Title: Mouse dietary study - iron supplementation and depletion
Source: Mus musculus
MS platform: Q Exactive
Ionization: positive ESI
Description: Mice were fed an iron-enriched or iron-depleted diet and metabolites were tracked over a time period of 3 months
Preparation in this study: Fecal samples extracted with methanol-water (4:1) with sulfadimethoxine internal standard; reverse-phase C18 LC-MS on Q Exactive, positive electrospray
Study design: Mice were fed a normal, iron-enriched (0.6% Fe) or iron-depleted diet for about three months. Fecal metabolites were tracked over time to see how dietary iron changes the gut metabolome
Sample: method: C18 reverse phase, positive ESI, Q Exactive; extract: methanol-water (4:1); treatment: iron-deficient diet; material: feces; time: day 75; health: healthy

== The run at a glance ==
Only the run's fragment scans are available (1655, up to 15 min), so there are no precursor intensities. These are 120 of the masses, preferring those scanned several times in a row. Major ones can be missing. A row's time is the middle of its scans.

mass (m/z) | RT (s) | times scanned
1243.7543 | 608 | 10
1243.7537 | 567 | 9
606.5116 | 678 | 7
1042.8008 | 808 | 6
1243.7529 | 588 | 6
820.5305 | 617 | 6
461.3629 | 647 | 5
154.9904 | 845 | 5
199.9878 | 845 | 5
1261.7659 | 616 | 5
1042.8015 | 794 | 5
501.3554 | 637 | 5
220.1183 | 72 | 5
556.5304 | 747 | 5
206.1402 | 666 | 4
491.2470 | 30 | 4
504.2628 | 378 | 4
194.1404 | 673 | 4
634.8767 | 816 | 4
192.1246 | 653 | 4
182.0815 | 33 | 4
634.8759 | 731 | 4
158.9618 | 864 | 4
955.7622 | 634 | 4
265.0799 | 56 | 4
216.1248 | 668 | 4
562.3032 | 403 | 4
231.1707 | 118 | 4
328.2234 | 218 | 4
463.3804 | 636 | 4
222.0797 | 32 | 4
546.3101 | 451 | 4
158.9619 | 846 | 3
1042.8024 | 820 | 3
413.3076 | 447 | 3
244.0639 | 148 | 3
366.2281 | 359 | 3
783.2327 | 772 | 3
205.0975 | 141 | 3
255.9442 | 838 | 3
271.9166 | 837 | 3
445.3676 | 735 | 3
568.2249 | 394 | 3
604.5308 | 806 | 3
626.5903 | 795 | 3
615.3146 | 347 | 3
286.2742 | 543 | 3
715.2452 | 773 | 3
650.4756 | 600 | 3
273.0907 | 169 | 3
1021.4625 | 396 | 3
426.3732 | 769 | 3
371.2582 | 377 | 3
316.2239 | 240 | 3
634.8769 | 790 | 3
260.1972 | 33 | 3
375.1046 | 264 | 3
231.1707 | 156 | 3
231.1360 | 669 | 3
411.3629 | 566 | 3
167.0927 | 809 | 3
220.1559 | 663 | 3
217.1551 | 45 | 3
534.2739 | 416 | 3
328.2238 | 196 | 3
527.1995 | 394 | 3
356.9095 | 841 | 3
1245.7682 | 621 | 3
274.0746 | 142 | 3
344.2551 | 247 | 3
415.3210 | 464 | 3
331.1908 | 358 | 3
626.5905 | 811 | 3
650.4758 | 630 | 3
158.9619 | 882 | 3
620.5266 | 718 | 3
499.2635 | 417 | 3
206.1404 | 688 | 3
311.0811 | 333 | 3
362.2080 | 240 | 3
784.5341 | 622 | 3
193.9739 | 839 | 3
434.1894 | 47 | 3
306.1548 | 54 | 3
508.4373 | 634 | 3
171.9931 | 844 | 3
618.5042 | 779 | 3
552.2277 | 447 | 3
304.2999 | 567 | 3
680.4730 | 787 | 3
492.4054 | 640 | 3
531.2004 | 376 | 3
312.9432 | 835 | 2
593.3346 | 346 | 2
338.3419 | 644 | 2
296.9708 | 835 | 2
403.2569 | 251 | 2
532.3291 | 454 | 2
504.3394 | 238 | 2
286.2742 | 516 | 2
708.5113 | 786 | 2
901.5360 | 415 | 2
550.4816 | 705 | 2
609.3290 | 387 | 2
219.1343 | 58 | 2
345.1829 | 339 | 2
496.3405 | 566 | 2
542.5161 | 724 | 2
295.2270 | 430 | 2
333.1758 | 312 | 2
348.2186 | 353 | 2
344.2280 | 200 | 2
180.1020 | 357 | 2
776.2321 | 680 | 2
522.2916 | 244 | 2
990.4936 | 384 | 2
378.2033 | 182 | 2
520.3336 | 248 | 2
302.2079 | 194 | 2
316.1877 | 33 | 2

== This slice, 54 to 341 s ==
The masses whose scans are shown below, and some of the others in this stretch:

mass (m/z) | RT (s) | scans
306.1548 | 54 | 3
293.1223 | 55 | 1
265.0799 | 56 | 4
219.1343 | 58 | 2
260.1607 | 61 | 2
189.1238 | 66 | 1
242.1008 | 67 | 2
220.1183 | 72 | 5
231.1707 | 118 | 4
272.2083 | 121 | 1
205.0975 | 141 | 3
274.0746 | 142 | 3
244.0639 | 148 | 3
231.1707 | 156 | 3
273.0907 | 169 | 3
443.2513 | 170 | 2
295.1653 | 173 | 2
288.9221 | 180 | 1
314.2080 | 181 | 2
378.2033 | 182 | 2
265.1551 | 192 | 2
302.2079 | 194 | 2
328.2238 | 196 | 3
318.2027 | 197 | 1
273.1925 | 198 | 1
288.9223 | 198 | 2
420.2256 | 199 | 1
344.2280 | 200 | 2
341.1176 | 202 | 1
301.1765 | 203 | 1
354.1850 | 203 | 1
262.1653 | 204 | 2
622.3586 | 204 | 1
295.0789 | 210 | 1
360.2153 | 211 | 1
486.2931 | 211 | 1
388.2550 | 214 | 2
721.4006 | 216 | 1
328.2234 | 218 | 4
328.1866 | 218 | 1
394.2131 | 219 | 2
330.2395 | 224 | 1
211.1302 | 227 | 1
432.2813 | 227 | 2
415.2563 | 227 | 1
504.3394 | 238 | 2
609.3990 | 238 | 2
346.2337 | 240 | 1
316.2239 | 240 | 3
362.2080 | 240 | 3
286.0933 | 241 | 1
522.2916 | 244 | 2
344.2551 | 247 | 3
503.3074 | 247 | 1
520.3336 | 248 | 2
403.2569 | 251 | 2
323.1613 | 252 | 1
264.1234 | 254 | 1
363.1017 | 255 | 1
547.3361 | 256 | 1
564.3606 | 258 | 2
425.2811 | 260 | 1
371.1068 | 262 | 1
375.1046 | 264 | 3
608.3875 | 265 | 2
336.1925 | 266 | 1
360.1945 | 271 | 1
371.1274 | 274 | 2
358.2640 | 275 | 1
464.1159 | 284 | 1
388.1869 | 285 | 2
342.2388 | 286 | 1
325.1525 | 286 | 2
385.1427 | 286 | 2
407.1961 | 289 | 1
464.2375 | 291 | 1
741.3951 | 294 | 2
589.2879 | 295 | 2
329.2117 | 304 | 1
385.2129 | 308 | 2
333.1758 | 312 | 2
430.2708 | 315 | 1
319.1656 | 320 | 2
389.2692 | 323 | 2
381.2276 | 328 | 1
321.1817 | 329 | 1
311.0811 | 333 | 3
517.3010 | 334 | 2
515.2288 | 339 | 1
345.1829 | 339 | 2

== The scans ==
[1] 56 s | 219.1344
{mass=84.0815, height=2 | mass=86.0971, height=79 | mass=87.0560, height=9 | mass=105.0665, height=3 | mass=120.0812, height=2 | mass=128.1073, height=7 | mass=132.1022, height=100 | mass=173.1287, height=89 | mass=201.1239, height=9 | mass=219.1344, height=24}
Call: Neutral formula C9H18N2O4 ([M+H]+); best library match Serylleucine, SMILES N(C(=O)C(N)CO)C(CC(C)C)C(=O)O. No standard was run, so an isomer is possible. (Organic acids and derivatives / Carboxylic acids and derivatives).
Peaks:
- m/z 86.0971 C5H12N+
- m/z 87.0560 C3H7N2O+
- m/z 132.1022 C6H14NO2+ (C3H5NO2 lost)
- m/z 173.1287 C8H17N2O2+ (CH2O2 lost)
- m/z 201.1239 C9H17N2O3+ (H2O lost)
- m/z 219.1344 precursor

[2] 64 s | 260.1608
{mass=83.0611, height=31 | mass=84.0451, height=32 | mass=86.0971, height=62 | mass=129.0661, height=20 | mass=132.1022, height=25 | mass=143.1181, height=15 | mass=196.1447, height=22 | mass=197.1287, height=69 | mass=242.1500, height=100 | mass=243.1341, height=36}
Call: Likely formula C11H21N3O4 ([M+H]+, ion C11H22N3O4+). Likely class: Carboxylic acids and derivatives.
Possible structures for C11H21N3O4 [M+H]+ (probability):
- Gln-Ile, CCC(C)C(NC(=O)C(N)CCC(N)=O)C(=O)O: 0.10
- Gln-Leu, CC(C)CC(NC(=O)C(N)CCC(N)=O)C(=O)O: 0.06
- something else: 0.84
Peaks:
- m/z 83.0611 C4H7N2+
- m/z 84.0451 C4H6NO+
- m/z 86.0971 C5H12N+
- m/z 129.0661 C5H9N2O2+
- m/z 132.1022 C6H14NO2+
- m/z 143.1181 C7H15N2O+
- m/z 196.1447 C10H18N3O+ (CH2O2 + H2O lost)
- m/z 197.1287 C10H17N2O2+ (CH5NO2 lost)
- m/z 242.1500 C11H20N3O3+ (H2O lost)
- m/z 243.1341 C11H19N2O4+ (NH3 lost)

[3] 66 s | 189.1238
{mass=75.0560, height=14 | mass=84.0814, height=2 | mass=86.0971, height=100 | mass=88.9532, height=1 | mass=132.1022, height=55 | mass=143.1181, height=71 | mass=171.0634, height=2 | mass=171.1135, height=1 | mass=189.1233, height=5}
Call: Likely formula C8H16N2O3 ([M+H]+, ion C8H17N2O3+). Likely class: Carboxylic acids and derivatives.
Possible structures for C8H16N2O3 [M+H]+ (probability):
- Gly-Ile, CCC(C)C(NC(=O)CN)C(=O)O: 0.16
- Gly-Leu, CC(C)CC(NC(=O)CN)C(=O)O: 0.12
- something else: 0.72
Peaks:
- m/z 75.0560 C2H7N2O+
- m/z 86.0971 C5H12N+
- m/z 132.1022 C6H14NO2+ (C2H3NO lost)
- m/z 143.1181 C7H15N2O+ (CH2O2 lost)
- m/z 189.1233 precursor

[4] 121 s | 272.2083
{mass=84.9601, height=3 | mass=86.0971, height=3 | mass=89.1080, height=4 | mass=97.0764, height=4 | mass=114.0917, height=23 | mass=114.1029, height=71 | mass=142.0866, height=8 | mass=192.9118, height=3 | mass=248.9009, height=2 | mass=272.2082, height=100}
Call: Likely formula C12H25N5O2 ([M+H]+, ion C12H26N5O2+). Likely class: Carboxylic acids and derivatives.
Possible structures for C12H25N5O2 [M+H]+ (probability):
- CC(=O)NC(C(=O)NCCCCNC(=N)N)C(C)C (in silico): 0.20
- CCC(C)C(NC=O)C(=O)NCCCCNC(=N)N (in silico): 0.03
- something else: 0.77
Peaks:
- m/z 89.1080 C4H13N2+
- m/z 97.0764 C5H9N2+
- m/z 114.0917 C6H12NO+
- m/z 114.1029 C5H12N3+
- m/z 142.0866 C7H12NO2+
- m/z 272.2082 precursor

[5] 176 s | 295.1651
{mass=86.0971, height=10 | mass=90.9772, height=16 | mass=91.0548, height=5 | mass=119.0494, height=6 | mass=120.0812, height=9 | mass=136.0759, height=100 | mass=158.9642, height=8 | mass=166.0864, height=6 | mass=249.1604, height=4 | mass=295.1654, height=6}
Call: Likely Ile-Tyr, CCC(C)C(N)C(=O)NC(Cc1ccc(O)cc1)C(=O)O or a close isomer (C15H22N2O4, [M+H]+). Likely class: Carboxylic acids and derivatives.
Peaks:
- m/z 86.0971 C5H12N+
- m/z 91.0548 C7H7+
- m/z 119.0494 C8H7O+
- m/z 120.0812 C8H10N+
- m/z 136.0759 C8H10NO+
- m/z 166.0864 C9H12NO2+
- m/z 295.1654 precursor

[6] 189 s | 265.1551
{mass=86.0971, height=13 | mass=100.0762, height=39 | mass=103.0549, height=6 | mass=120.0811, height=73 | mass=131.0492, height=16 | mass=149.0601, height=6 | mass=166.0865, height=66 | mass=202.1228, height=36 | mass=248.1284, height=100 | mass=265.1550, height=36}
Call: Ion formula C14H21N2O3+; adduct and structure open. Likely class: Carboxylic acids and derivatives.
Peaks:
- m/z 86.0971 C5H12N+
- m/z 100.0762 C5H10NO+
- m/z 103.0549 C8H7+
- m/z 120.0811 C8H10N+
- m/z 131.0492 C9H7O+
- m/z 149.0601 C9H9O2+
- m/z 166.0865 C9H12NO2+ (C5H9NO lost)
- m/z 202.1228 C13H16NO+ (CH5NO2 lost)
- m/z 248.1284 C14H18NO3+ (NH3 lost)
- m/z 265.1550 precursor

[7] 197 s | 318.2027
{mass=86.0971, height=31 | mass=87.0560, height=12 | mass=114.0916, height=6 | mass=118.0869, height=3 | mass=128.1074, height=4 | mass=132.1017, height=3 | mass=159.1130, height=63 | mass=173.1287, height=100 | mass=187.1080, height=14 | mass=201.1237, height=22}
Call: Likely formula C14H27N3O5 ([M+H]+, ion C14H28N3O5+). Likely class: Carboxylic acids and derivatives.
Possible structures for C14H27N3O5 [M+H]+ (probability):
- Ser-Val-Ile, CCC(C)C(NC(=O)C(NC(=O)C(N)CO)C(C)C)C(=O)O: 0.20
- Ser-Val-Leu, CC(C)CC(NC(=O)C(NC(=O)C(N)CO)C(C)C)C(=O)O: 0.15
- Ser-Leu-Val, CC(C)CC(NC(=O)C(N)CO)C(=O)NC(C(=O)O)C(C)C: 0.07
- something else: 0.58
Peaks:
- m/z 86.0971 C5H12N+
- m/z 87.0560 C3H7N2O+
- m/z 114.0916 C6H12NO+
- m/z 159.1130 C7H15N2O2+
- m/z 173.1287 C8H17N2O2+
- m/z 187.1080 C8H15N2O3+
- m/z 201.1237 C9H17N2O3+

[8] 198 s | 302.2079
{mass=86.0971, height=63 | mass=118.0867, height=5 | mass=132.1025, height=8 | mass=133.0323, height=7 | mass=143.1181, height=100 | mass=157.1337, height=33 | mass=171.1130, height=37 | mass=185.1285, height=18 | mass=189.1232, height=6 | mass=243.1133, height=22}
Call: Likely formula C14H27N3O4 ([M+H]+, ion C14H28N3O4+).
Possible structures for C14H27N3O4 [M+H]+ (probability):
- Ala-Val-Leu, CC(C)CC(NC(=O)C(NC(=O)C(C)N)C(C)C)C(=O)O: 0.09
- Ala-Val-Ile, CCC(C)C(NC(=O)C(NC(=O)C(C)N)C(C)C)C(=O)O: 0.06
- something else: 0.85
Peaks:
- m/z 86.0971 C5H12N+
- m/z 118.0867 C5H12NO2+
- m/z 132.1025 C6H14NO2+
- m/z 143.1181 C7H15N2O+
- m/z 157.1337 C8H17N2O+
- m/z 171.1130 C8H15N2O2+
- m/z 185.1285 C9H17N2O2+
- m/z 189.1232 C8H17N2O3+

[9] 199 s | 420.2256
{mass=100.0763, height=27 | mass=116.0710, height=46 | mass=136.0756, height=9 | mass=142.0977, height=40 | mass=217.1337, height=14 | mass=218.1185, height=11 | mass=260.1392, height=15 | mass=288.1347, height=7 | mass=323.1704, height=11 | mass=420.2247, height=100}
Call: Likely formula C20H29N5O5 ([M+H]+, ion C20H30N5O5+). Likely class: Carboxylic acids and derivatives.
Possible structures for C20H29N5O5 [M+H]+ (probability):
- NC(N)=NCCCCC(=O)NC(Cc1ccc(O)cc1)C(=O)N1CCCC1C(=O)O (in silico): 0.23
- something else: 0.77
Peaks:
- m/z 100.0763 C5H10NO+
- m/z 116.0710 C5H10NO2+
- m/z 136.0756 C8H10NO+
- m/z 142.0977 C6H12N3O+
- m/z 217.1337 C13H17N2O+
- m/z 218.1185 C13H16NO2+
- m/z 260.1392 C14H18N3O2+
- m/z 288.1347 C15H18N3O3+
- m/z 420.2247 precursor

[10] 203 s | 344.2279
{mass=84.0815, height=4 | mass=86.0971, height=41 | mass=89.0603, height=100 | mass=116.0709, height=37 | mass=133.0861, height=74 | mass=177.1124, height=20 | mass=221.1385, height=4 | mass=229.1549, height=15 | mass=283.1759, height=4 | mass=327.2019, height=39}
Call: Ion formula C14H34NO8+; adduct and structure open. Likely class: Organooxygen compounds.
Peaks:
- m/z 89.0603 C4H9O2+
- m/z 133.0861 C6H13O3+
- m/z 177.1124 C8H17O4+
- m/z 327.2019 C14H31O8+ (NH3 lost)

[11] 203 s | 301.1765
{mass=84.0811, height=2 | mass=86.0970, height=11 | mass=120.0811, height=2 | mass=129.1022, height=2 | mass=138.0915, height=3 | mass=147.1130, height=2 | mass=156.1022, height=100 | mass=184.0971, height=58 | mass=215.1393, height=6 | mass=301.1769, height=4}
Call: Likely formula C14H24N2O5 ([M+H]+, ion C14H25N2O5+). Another ion of the same compound would help confirm this.
Peaks:
- m/z 86.0970 C5H12N+
- m/z 156.1022 C8H14NO2+
- m/z 184.0971 C9H14NO3+
- m/z 215.1393 C10H19N2O3+ (C4H6O2 lost)
- m/z 301.1769 precursor

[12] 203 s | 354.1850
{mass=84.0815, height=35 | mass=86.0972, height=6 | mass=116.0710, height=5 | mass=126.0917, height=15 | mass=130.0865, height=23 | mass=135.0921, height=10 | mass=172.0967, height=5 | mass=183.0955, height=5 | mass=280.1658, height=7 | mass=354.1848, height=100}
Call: Ion formula C17H28N3O3S+; adduct and structure open. Likely class: Carboxylic acids and derivatives.
Peaks:
- m/z 84.0815 C5H10N+
- m/z 86.0972 C5H12N+
- m/z 116.0710 C5H10NO2+
- m/z 126.0917 C7H12NO+
- m/z 130.0865 C6H12NO2+
- m/z 135.0921 C8H11N2+
- m/z 172.0967 C8H14NO3+
- m/z 183.0955 C9H15N2S+
- m/z 280.1658 C14H22N3O3+ (C3H6S lost)
- m/z 354.1848 precursor

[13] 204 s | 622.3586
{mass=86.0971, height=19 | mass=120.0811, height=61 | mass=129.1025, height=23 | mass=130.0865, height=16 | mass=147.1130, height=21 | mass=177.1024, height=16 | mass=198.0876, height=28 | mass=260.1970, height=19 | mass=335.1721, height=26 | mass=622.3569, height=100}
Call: Likely formula C29H47N7O8 ([M+H]+, ion C29H48N7O8+). Likely class: Polypeptides.
Possible structures for C29H47N7O8 [M+H]+ (probability):
- CC(C)CC(NC(=O)C(Cc1ccccc1)NC(=O)CNC(=O)C(CO)NC(=O)C(C)N)C(=O)NC(CCCCN)C(=O)O (in silico): 0.11
- something else: 0.89
Peaks:
- m/z 86.0971 C5H12N+
- m/z 120.0811 C8H10N+
- m/z 129.1025 C6H13N2O+
- m/z 130.0865 C6H12NO2+
- m/z 147.1130 C6H15N2O2+
- m/z 177.1024 C10H13N2O+
- m/z 198.0876 C8H12N3O3+
- m/z 260.1970 C12H26N3O3+
- m/z 622.3569 precursor

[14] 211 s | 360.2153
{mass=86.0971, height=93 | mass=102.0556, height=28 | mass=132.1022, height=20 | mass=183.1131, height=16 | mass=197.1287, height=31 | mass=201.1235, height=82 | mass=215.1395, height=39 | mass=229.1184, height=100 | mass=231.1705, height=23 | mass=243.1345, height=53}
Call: Likely formula C16H29N3O6 ([M+H]+, ion C16H30N3O6+).
Peaks:
- m/z 86.0971 C5H12N+
- m/z 102.0556 C4H8NO2+
- m/z 132.1022 C6H14NO2+
- m/z 183.1131 C9H15N2O2+
- m/z 197.1287 C10H17N2O2+
- m/z 201.1235 C9H17N2O3+
- m/z 215.1395 C10H19N2O3+
- m/z 229.1184 C10H17N2O4+
- m/z 231.1705 C11H23N2O3+
- m/z 243.1345 C11H19N2O4+

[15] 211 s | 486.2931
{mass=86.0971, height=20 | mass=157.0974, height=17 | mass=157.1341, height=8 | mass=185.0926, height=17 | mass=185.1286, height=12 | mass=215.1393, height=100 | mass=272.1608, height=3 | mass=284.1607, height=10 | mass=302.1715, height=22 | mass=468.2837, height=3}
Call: Likely formula C22H39N5O7 ([M+H]+, ion C22H40N5O7+). Likely class: Polypeptides.
Possible structures for C22H39N5O7 [M+H]+ (probability):
- CC(C)CC(NC(=O)C(C)N)C(=O)NC(CO)C(=O)N1CCCC1C(=O)NC(C(=O)O)C(C)C (in silico): 0.06
- CC(C)CC(N)C(=O)NC(C)C(=O)NC(CO)C(=O)N1CCCC1C(=O)NC(C(=O)O)C(C)C (in silico): 0.06
- something else: 0.88
Peaks:
- m/z 86.0971 C5H12N+
- m/z 157.0974 C7H13N2O2+
- m/z 157.1341 C8H17N2O+
- m/z 185.0926 C8H13N2O3+
- m/z 185.1286 C9H17N2O2+
- m/z 215.1393 C10H19N2O3+
- m/z 284.1607 C13H22N3O4+
- m/z 302.1715 C13H24N3O5+

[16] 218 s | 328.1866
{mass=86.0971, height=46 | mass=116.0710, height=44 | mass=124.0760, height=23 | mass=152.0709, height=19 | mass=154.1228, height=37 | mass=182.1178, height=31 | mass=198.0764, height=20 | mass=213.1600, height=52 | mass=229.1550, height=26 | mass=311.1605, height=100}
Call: Level 4: C15H25N3O5 | [M+H]+.
Peaks:
- m/z 86.0971 C5H12N+
- m/z 116.0710 C5H10NO2+
- m/z 124.0760 C7H10NO+
- m/z 152.0709 C8H10NO2+
- m/z 154.1228 C9H16NO+
- m/z 182.1178 C10H16NO2+
- m/z 198.0764 C9H12NO4+
- m/z 213.1600 C11H21N2O2+
- m/z 229.1550 C11H21N2O3+ (C4H5NO2 lost)
- m/z 311.1605 C15H23N2O5+ (NH3 lost)

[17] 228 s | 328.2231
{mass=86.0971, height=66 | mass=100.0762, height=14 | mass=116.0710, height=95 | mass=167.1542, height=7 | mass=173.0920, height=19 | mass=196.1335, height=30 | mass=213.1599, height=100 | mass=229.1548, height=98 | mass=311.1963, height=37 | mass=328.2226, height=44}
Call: Likely formula C16H29N3O4 ([M+H]+, ion C16H30N3O4+). Likely class: Carboxylic acids and derivatives.
Possible structures for C16H29N3O4 [M+H]+ (probability):
- Val-Leu-Pro, CC(C)CC(NC(=O)C(N)C(C)C)C(=O)N1CCCC1C(=O)O: 0.15
- Val-Ile-Pro, CCC(C)C(NC(=O)C(N)C(C)C)C(=O)N1CCCC1C(=O)O: 0.10
- Ile-Val-Pro, CCC(C)C(N)C(=O)NC(C(=O)N1CCCC1C(=O)O)C(C)C: 0.05
- Leu-Val-Pro, CC(C)CC(N)C(=O)NC(C(=O)N1CCCC1C(=O)O)C(C)C: 0.05
- something else: 0.65
Peaks:
- m/z 86.0971 C5H12N+
- m/z 100.0762 C5H10NO+
- m/z 116.0710 C5H10NO2+
- m/z 167.1542 C10H19N2+
- m/z 173.0920 C7H13N2O3+
- m/z 196.1335 C11H18NO2+
- m/z 213.1599 C11H21N2O2+
- m/z 229.1548 C11H21N2O3+ (C5H9NO lost)
- m/z 311.1963 C16H27N2O4+ (NH3 lost)
- m/z 328.2226 precursor

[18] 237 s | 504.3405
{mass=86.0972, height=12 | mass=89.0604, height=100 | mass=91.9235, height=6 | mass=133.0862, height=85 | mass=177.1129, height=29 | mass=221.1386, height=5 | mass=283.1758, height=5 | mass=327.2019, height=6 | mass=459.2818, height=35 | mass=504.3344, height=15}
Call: [M+NH4]+ of C22H46O11; best candidate, uncertain: CCOCCOCCOCCOCCOCCOCCOCCOCCOCCOCCO. Likely class: Organooxygen compounds.
Possible structures for C22H46O11 [M+NH4]+ (probability):
- CCOCCOCCOCCOCCOCCOCCOCCOCCOCCOCCO: 0.63
- OCCOCCOCCOCCOCCCCOCCOCCOCCOCCOCCO: 0.03
- something else: 0.34
Peaks:
- m/z 89.0604 C4H9O2+
- m/z 133.0862 C6H13O3+
- m/z 177.1129 C8H17O4+
- m/z 221.1386 C10H21O5+
- m/z 283.1758 C12H27O7+
- m/z 327.2019 C14H31O8+
- m/z 459.2818 C20H43O11+ (C2H7N lost)
- m/z 504.3344 precursor

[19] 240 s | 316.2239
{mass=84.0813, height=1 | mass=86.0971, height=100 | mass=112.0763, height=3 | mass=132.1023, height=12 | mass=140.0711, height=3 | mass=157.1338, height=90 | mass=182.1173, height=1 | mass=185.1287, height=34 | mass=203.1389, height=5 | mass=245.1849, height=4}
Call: Likely formula C15H29N3O4 ([M+H]+, ion C15H30N3O4+).
Possible structures for C15H29N3O4 [M+H]+ (probability):
- Ala-Ile-Ile, CCC(C)C(NC(=O)C(NC(=O)C(C)N)C(C)CC)C(=O)O: 0.08
- Ala-Ile-Leu, CCC(C)C(NC(=O)C(C)N)C(=O)NC(CC(C)C)C(=O)O: 0.06
- Ala-Leu-Ile, CCC(C)C(NC(=O)C(CC(C)C)NC(=O)C(C)N)C(=O)O: 0.05
- Ala-Leu-Leu, CC(C)CC(NC(=O)C(CC(C)C)NC(=O)C(C)N)C(=O)O: 0.03
- something else: 0.78
Peaks:
- m/z 86.0971 C5H12N+
- m/z 132.1023 C6H14NO2+
- m/z 157.1338 C8H17N2O+
- m/z 185.1287 C9H17N2O2+
- m/z 203.1389 C9H19N2O3+

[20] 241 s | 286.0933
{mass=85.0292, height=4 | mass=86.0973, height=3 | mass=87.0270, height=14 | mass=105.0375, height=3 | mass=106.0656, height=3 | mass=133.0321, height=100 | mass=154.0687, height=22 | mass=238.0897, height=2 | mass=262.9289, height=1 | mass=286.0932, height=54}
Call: Likely formula C13H19NO2S2 ([M+H]+, ion C13H20NO2S2+). Likely class: Carboxylic acids and derivatives. Another ion of the same compound would help confirm this.
Peaks:
- m/z 87.0270 C4H7S+
- m/z 133.0321 C5H9O2S+
- m/z 154.0687 C8H12NS+
- m/z 286.0932 precursor

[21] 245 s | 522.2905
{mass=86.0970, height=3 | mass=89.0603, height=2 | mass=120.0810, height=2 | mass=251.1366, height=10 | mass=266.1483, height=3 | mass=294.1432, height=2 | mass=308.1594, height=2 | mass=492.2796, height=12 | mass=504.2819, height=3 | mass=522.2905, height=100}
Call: Likely formula C23H41N5O7 ([M+Na]+, ion C23H41N5NaO7+). Likely class: Polypeptides.
Peaks:
- m/z 86.0970 C5H12N+
- m/z 89.0603 C4H9O2+
- m/z 120.0810 C8H10N+
- m/z 266.1483 C11H21N3NaO3+
- m/z 294.1432 C12H21N3NaO4+
- m/z 308.1594 C13H23N3NaO4+
- m/z 492.2796 C22H39N5NaO6+ (CH2O lost)
- m/z 504.2819 C23H39N5NaO6+ (H2O lost)
- m/z 522.2905 precursor

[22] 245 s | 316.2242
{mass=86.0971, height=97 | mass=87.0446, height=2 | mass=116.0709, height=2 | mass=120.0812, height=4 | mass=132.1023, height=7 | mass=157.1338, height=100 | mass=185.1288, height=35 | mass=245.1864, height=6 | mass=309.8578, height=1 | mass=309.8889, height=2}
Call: Likely formula C15H29N3O4 ([M+H]+, ion C15H30N3O4+).
Possible structures for C15H29N3O4 [M+H]+ (probability):
- Ala-Ile-Ile, CCC(C)C(NC(=O)C(NC(=O)C(C)N)C(C)CC)C(=O)O: 0.08
- Ala-Ile-Leu, CCC(C)C(NC(=O)C(C)N)C(=O)NC(CC(C)C)C(=O)O: 0.06
- Ala-Leu-Ile, CCC(C)C(NC(=O)C(CC(C)C)NC(=O)C(C)N)C(=O)O: 0.05
- Ala-Leu-Leu, CC(C)CC(NC(=O)C(CC(C)C)NC(=O)C(C)N)C(=O)O: 0.03
- something else: 0.78
Peaks:
- m/z 86.0971 C5H12N+
- m/z 120.0812 C8H10N+
- m/z 132.1023 C6H14NO2+
- m/z 157.1338 C8H17N2O+
- m/z 185.1288 C9H17N2O2+
- m/z 245.1864 C12H25N2O3+ (C3H5NO lost)

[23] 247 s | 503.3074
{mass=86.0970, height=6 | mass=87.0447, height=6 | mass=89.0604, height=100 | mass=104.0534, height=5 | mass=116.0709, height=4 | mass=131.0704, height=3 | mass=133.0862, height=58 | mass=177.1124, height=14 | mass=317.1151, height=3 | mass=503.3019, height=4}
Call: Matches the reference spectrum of undecaethylene glycol. Formula C22H46O12, ion [M+H]+, structure OCCOCCOCCOCCOCCOCCOCCOCCOCCOCCOCCO. Class: Organic oxygen compounds > Organooxygen compounds.
Peaks:
- m/z 87.0447 C4H7O2+
- m/z 89.0604 C4H9O2+
- m/z 131.0704 C6H11O3+
- m/z 133.0862 C6H13O3+
- m/z 177.1124 C8H17O4+
- m/z 503.3019 precursor

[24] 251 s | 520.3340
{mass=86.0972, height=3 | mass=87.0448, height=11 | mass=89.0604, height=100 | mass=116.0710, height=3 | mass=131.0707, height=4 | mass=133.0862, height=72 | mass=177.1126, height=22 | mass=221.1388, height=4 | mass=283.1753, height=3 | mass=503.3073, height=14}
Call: Appears at about the same time as scan 23, and together they fit one molecule, C22H46O12, as [M+H]+ there and [M+NH4]+ here. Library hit: undecaethylene glycol; C22H46O12; [M+NH4]+; OCCOCCOCCOCCOCCOCCOCCOCCOCCOCCOCCO. Compound class: Organic oxygen compounds > Organooxygen compounds.
Peaks:
- m/z 87.0448 C4H7O2+
- m/z 89.0604 C4H9O2+
- m/z 131.0707 C6H11O3+
- m/z 133.0862 C6H13O3+
- m/z 177.1126 C8H17O4+
- m/z 221.1388 C10H21O5+
- m/z 503.3073 C22H47O12+ (NH3 lost)

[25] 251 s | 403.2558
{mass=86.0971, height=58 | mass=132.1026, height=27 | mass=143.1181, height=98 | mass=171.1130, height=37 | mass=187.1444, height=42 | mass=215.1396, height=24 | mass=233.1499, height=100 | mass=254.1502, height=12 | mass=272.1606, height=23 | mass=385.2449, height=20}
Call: Likely formula C18H34N4O6 ([M+H]+, ion C18H35N4O6+).
Peaks:
- m/z 86.0971 C5H12N+
- m/z 132.1026 C6H14NO2+
- m/z 143.1181 C7H15N2O+
- m/z 171.1130 C8H15N2O2+
- m/z 187.1444 C9H19N2O2+
- m/z 215.1396 C10H19N2O3+
- m/z 233.1499 C10H21N2O4+
- m/z 254.1502 C12H20N3O3+
- m/z 272.1606 C12H22N3O4+
- m/z 385.2449 C18H33N4O5+ (H2O lost)

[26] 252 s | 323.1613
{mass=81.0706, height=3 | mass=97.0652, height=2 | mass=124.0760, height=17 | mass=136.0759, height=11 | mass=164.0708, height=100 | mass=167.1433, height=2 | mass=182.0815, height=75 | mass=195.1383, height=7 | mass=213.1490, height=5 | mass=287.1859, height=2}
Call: Tentative composition C16H23N2O5+.
Peaks:
- m/z 124.0760 C7H10NO+
- m/z 136.0759 C8H10NO+
- m/z 164.0708 C9H10NO2+
- m/z 182.0815 C9H12NO3+
- m/z 195.1383 C12H19O2+
- m/z 213.1490 C12H21O3+

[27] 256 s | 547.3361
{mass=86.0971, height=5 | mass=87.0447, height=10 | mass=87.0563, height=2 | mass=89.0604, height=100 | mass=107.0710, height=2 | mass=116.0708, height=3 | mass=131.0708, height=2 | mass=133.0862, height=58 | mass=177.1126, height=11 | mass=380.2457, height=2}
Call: Likely dodecaethylene glycol, OCCOCCOCCOCCOCCOCCOCCOCCOCCOCCOCCOCCO (C24H50O13, [M+H]+). Likely class: Organooxygen compounds.
Possible structures for C24H50O13 [M+H]+ (probability):
- dodecaethylene glycol, OCCOCCOCCOCCOCCOCCOCCOCCOCCOCCOCCOCCO: 0.84
- something else: 0.16
Peaks:
- m/z 87.0447 C4H7O2+
- m/z 89.0604 C4H9O2+
- m/z 133.0862 C6H13O3+
- m/z 177.1126 C8H17O4+

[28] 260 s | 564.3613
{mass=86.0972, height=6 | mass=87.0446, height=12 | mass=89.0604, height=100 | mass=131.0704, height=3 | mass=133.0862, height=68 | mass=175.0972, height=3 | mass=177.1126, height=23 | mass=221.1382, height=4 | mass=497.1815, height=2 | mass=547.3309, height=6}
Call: Appears at about the same time as scan 27, and the two masses fit one molecule, C24H50O13, as [M+H]+ there and [M+NH4]+ here. That would make the ion C24H54NO13+.
Peaks:
- m/z 87.0446 C4H7O2+
- m/z 89.0604 C4H9O2+
- m/z 133.0862 C6H13O3+
- m/z 177.1126 C8H17O4+

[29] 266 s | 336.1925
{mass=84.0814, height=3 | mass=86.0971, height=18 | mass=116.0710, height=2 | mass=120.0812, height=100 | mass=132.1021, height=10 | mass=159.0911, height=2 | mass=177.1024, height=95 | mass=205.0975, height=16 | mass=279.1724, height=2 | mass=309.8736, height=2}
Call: Likely formula C17H25N3O4 ([M+H]+, ion C17H26N3O4+).
Possible structures for C17H25N3O4 [M+H]+ (probability):
- Gly-Phe-Leu, CC(C)CC(NC(=O)C(Cc1ccccc1)NC(=O)CN)C(=O)O: 0.20
- Gly-Phe-Ile, CCC(C)C(NC(=O)C(Cc1ccccc1)NC(=O)CN)C(=O)O: 0.06
- Phe-Gly-Leu, CC(C)CC(NC(=O)CNC(=O)C(N)Cc1ccccc1)C(=O)O: 0.03
- something else: 0.71
Peaks:
- m/z 86.0971 C5H12N+
- m/z 120.0812 C8H10N+
- m/z 132.1021 C6H14NO2+
- m/z 177.1024 C10H13N2O+
- m/z 205.0975 C11H13N2O2+

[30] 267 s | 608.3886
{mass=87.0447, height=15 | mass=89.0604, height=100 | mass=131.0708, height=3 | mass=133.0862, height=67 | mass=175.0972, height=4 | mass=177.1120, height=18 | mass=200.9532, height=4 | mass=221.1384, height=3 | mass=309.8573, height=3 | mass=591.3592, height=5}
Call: Level 3: C26H54O14 | [M+NH4]+ | HO-PEG13-OH or isomer | OCCOCCOCCOCCOCCOCCOCCOCCOCCOCCOCCOCCOCCO.
Peaks:
- m/z 87.0447 C4H7O2+
- m/z 89.0604 C4H9O2+
- m/z 133.0862 C6H13O3+
- m/z 177.1120 C8H17O4+
- m/z 221.1384 C10H21O5+

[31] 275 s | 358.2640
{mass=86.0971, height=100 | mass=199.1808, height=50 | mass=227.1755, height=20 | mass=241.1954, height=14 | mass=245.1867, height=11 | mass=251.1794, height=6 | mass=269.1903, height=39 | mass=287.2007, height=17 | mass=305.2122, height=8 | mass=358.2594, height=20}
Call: Low-mass fragments fit 86.0971 C5H12N+. Possible markers: 86.0971 (leucine or isoleucine immonium).

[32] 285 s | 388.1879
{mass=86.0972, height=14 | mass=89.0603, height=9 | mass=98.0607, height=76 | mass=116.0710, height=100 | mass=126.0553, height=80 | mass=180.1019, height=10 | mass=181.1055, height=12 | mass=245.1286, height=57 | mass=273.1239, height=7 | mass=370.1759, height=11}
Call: Likely formula C20H25N3O5 ([M+H]+, ion C20H26N3O5+). Likely class: Carboxylic acids and derivatives.
Possible structures for C20H25N3O5 [M+H]+ (probability):
- O=CN1CCCC1C(=O)NC(Cc1ccccc1)C(=O)N1CCCC1C(=O)O (in silico): 0.20
- something else: 0.80
Peaks:
- m/z 86.0972 C5H12N+
- m/z 98.0607 C5H8NO+
- m/z 116.0710 C5H10NO2+
- m/z 126.0553 C6H8NO2+
- m/z 180.1019 C10H14NO2+
- m/z 245.1286 C14H17N2O2+
- m/z 273.1239 C15H17N2O3+
- m/z 370.1759 C20H24N3O4+ (H2O lost)

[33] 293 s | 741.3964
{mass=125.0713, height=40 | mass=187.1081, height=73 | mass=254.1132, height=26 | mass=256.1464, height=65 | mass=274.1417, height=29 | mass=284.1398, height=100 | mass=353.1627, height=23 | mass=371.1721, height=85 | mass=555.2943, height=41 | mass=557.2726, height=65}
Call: Likely formula C36H52N8O9 ([M+H]+, ion C36H53N8O9+). Likely class: Polypeptides.
Possible structures for C36H52N8O9 [M+H]+ (probability):
- CCC(C)C(NC(=O)C(C)N)C(=O)N1CCCC1C(=O)NC(Cc1c[nH]c2ccccc12)C(=O)NC(CO)C(=O)N1CCCC1C(=O)NC(C)C(=O)O (in silico): 0.12
- something else: 0.88
Peaks:
- m/z 125.0713 C6H9N2O+
- m/z 187.1081 C8H15N2O3+
- m/z 284.1398 C16H18N3O2+
- m/z 353.1627 C19H21N4O3+
- m/z 557.2726 C27H37N6O7+

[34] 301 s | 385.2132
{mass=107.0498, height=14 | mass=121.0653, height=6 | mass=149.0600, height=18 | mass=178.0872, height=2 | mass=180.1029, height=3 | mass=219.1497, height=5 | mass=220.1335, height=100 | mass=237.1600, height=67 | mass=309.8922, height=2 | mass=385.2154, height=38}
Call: Ion formula C22H29N2O4+; adduct and structure open.
Peaks:
- m/z 107.0498 C7H7O+
- m/z 121.0653 C8H9O+
- m/z 149.0600 C9H9O2+
- m/z 219.1497 C13H19N2O+
- m/z 220.1335 C13H18NO2+
- m/z 237.1600 C13H21N2O2+
- m/z 385.2154 precursor

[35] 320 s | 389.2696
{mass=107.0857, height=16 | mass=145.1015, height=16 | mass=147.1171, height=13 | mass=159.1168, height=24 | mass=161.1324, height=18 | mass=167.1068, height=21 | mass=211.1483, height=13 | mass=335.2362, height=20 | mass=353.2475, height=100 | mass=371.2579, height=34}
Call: Ion formula C24H37O4+; adduct and structure open. Likely class: Steroids and steroid derivatives.
Peaks:
- m/z 107.0857 C8H11+
- m/z 145.1015 C11H13+
- m/z 147.1171 C11H15+
- m/z 159.1168 C12H15+
- m/z 161.1324 C12H17+
- m/z 167.1068 C10H15O2+
- m/z 211.1483 C16H19+
- m/z 335.2362 C24H31O+ (3 H2O lost)
- m/z 353.2475 C24H33O2+ (2 H2O lost)
- m/z 371.2579 C24H35O3+ (H2O lost)

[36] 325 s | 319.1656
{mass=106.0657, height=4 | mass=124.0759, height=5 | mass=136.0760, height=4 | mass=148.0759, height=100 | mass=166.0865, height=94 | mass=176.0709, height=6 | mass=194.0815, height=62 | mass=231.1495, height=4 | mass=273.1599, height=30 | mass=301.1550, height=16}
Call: Likely formula C17H22N2O4 ([M+H]+, ion C17H23N2O4+).
Peaks:
- m/z 124.0759 C7H10NO+
- m/z 148.0759 C9H10NO+
- m/z 166.0865 C9H12NO2+
- m/z 176.0709 C10H10NO2+
- m/z 194.0815 C10H12NO3+
- m/z 273.1599 C16H21N2O2+ (CH2O2 lost)
- m/z 301.1550 C17H21N2O3+ (H2O lost)

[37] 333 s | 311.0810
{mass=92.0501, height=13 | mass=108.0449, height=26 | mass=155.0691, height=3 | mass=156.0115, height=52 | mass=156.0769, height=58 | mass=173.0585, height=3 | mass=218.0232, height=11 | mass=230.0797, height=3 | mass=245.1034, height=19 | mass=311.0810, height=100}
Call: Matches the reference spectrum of Sulfadimethoxine. Formula C12H14N4O4S, ion [M+H]+, structure S(=O)(=O)(Nc1cc(OC)nc(OC)n1)c1ccc(N)cc1. Class: Benzenoids / Benzene and substituted derivatives.
Peaks:
- m/z 92.0501 C6H6N+
- m/z 108.0449 C6H6NO+
- m/z 156.0115 C6H6NO2S+
- m/z 156.0769 C6H10N3O2+
- m/z 218.0232 C6H8N3O4S+ (C6H7N lost)
- m/z 245.1034 C12H13N4O2+ (H2O2S lost)
- m/z 311.0810 precursor

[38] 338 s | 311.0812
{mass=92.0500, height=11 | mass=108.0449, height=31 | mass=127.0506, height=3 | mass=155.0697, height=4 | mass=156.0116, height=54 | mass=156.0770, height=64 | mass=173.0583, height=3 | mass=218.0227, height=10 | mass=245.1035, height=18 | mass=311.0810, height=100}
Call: Sulfadimethoxine, C12H14N4O4S, [M+H]+, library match (level 2). SMILES c1c(NS(=O)(=O)c2ccc(N)cc2)nc(OC)nc1OC. Belongs to Benzenoids > Benzene and substituted derivatives.
Peaks:
- m/z 92.0500 C6H6N+
- m/z 108.0449 C6H6NO+
- m/z 127.0506 C5H7N2O2+
- m/z 156.0116 C6H6NO2S+
- m/z 156.0770 C6H10N3O2+
- m/z 218.0227 C6H8N3O4S+ (C6H7N lost)
- m/z 245.1035 C12H13N4O2+ (H2O2S lost)
- m/z 311.0810 precursor

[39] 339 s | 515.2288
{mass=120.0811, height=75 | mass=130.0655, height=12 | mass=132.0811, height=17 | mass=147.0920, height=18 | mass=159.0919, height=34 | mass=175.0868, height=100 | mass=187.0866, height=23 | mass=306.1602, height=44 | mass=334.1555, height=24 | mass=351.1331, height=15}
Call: Likely NC(Cc1ccccc1)C(=O)NC(Cc1c[nH]c2ccccc12)C(=O)NC(Cc1ccc(O)cc1)C(=O)O or a close isomer (C29H30N4O5, [M+H]+). Likely class: Polypeptides.
Peaks:
- m/z 120.0811 C8H10N+
- m/z 130.0655 C9H8N+
- m/z 132.0811 C9H10N+
- m/z 147.0920 C9H11N2+
- m/z 159.0919 C10H11N2+
- m/z 175.0868 C10H11N2O+
- m/z 187.0866 C11H11N2O+
- m/z 306.1602 C19H20N3O+
- m/z 334.1555 C20H20N3O2+
- m/z 351.1331 C20H19N2O4+

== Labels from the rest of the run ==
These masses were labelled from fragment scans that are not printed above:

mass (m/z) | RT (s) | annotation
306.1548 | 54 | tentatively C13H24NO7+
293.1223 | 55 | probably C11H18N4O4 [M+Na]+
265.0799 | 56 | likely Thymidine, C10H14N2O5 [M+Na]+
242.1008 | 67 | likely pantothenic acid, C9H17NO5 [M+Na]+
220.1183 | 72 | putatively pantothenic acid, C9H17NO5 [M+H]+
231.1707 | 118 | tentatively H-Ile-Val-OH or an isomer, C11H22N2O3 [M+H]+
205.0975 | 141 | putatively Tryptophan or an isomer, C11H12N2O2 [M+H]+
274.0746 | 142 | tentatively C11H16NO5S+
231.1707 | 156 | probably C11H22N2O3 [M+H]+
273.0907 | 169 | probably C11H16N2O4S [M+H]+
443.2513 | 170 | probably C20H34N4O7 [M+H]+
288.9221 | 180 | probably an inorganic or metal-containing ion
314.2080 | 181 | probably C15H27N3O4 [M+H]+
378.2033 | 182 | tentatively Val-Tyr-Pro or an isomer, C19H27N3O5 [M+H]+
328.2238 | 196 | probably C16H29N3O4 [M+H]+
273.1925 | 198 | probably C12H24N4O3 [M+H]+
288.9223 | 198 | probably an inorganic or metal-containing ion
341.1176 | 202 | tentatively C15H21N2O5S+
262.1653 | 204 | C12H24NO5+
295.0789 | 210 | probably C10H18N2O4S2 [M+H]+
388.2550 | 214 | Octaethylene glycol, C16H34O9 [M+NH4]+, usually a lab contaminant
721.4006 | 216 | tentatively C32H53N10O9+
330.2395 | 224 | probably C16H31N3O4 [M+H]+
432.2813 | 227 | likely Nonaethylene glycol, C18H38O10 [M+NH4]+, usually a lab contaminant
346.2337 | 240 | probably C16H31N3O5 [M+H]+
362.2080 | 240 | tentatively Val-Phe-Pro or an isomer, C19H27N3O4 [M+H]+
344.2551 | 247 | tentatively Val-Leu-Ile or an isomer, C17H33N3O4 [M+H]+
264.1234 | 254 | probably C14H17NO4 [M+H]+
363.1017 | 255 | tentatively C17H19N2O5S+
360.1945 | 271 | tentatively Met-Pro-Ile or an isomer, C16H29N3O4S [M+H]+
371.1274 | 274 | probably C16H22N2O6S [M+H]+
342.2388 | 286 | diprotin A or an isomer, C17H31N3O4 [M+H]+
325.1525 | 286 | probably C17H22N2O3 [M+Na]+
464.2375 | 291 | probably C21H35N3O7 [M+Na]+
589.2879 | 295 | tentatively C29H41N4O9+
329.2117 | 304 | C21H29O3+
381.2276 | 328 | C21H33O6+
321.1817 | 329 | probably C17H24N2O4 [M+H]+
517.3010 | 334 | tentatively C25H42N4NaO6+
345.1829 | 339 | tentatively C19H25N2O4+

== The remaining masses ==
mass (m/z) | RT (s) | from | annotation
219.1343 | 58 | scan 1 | putatively Serylleucine or an isomer, C9H18N2O4 [M+H]+
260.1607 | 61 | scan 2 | probably C11H21N3O4 [M+H]+
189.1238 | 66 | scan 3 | probably C8H16N2O3 [M+H]+
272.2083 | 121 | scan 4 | probably C12H25N5O2 [M+H]+
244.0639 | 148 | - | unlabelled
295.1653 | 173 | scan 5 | likely Ile-Tyr or an isomer, C15H22N2O4 [M+H]+
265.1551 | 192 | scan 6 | C14H21N2O3+
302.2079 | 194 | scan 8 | probably C14H27N3O4 [M+H]+
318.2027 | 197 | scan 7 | probably C14H27N3O5 [M+H]+
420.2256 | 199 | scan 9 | probably C20H29N5O5 [M+H]+
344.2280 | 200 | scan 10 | C14H34NO8+
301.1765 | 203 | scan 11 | probably C14H24N2O5 [M+H]+
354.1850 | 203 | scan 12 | C17H28N3O3S+
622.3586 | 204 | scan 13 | probably C29H47N7O8 [M+H]+
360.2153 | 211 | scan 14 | probably C16H29N3O6 [M+H]+
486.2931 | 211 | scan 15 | probably C22H39N5O7 [M+H]+
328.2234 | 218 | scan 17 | probably C16H29N3O4 [M+H]+
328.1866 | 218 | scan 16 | probably C15H25N3O5 [M+H]+
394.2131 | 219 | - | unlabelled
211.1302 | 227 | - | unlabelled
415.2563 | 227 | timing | probably [M+H]+ of the molecule that gives 432.2813 (likely Nonaethylene glycol), usually a lab contaminant
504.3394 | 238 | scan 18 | tentatively CCOCCOCCOCCOCCOCCOCCOCCOCCOCCOCCO, C22H46O11 [M+NH4]+, usually a lab contaminant
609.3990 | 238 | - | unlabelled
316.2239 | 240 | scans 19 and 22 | probably C15H29N3O4 [M+H]+
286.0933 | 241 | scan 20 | probably C13H19NO2S2 [M+H]+
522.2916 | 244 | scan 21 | probably C23H41N5O7 [M+Na]+
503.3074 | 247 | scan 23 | putatively undecaethylene glycol, C22H46O12 [M+H]+, usually a lab contaminant
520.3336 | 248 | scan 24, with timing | probably [M+NH4]+ of the molecule that gives 503.3074 (putatively undecaethylene glycol), usually a lab contaminant
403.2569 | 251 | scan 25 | probably C18H34N4O6 [M+H]+
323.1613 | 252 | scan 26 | tentatively C16H23N2O5+
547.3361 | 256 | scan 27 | likely dodecaethylene glycol, C24H50O13 [M+H]+, usually a lab contaminant
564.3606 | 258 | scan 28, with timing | probably [M+NH4]+ of the molecule that gives 547.3361 (likely dodecaethylene glycol), usually a lab contaminant
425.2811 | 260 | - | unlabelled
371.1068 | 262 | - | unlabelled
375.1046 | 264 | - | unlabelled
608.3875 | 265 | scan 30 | tentatively HO-PEG13-OH or an isomer, C26H54O14 [M+NH4]+, usually a lab contaminant
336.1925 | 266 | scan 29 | probably C17H25N3O4 [M+H]+
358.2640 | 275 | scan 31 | unlabelled
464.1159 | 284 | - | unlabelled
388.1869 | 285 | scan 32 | probably C20H25N3O5 [M+H]+
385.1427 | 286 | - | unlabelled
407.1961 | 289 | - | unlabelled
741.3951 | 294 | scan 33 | probably C36H52N8O9 [M+H]+
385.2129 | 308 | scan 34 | C22H29N2O4+
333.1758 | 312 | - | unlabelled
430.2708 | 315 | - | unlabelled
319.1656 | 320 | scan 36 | probably C17H22N2O4 [M+H]+
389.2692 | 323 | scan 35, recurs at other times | C24H37O4+ (perhaps background, or a peak's tail)
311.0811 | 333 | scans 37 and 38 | putatively Sulfadimethoxine, C12H14N4O4S [M+H]+, often an added standard
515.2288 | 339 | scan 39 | likely NC(Cc1ccccc1)C(=O)NC(Cc1c[nH]c2ccccc12)C(=O)NC(Cc1ccc(O)cc1)C(=O)O or an isomer, C29H30N4O5 [M+H]+

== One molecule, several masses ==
- At 227 s, 2 masses probably come from one molecule, likely Nonaethylene glycol (C18H38O10), usually a lab contaminant: 432.2813 [M+NH4]+ and 415.2563 [M+H]+.
- At 247 s, 2 masses probably come from one molecule, putatively undecaethylene glycol (C22H46O12), usually a lab contaminant: 503.3074 [M+H]+ and 520.3336 [M+NH4]+.
- At 256 s, 2 masses probably come from one molecule, likely dodecaethylene glycol (C24H50O13), usually a lab contaminant: 547.3361 [M+H]+ and 564.3606 [M+NH4]+.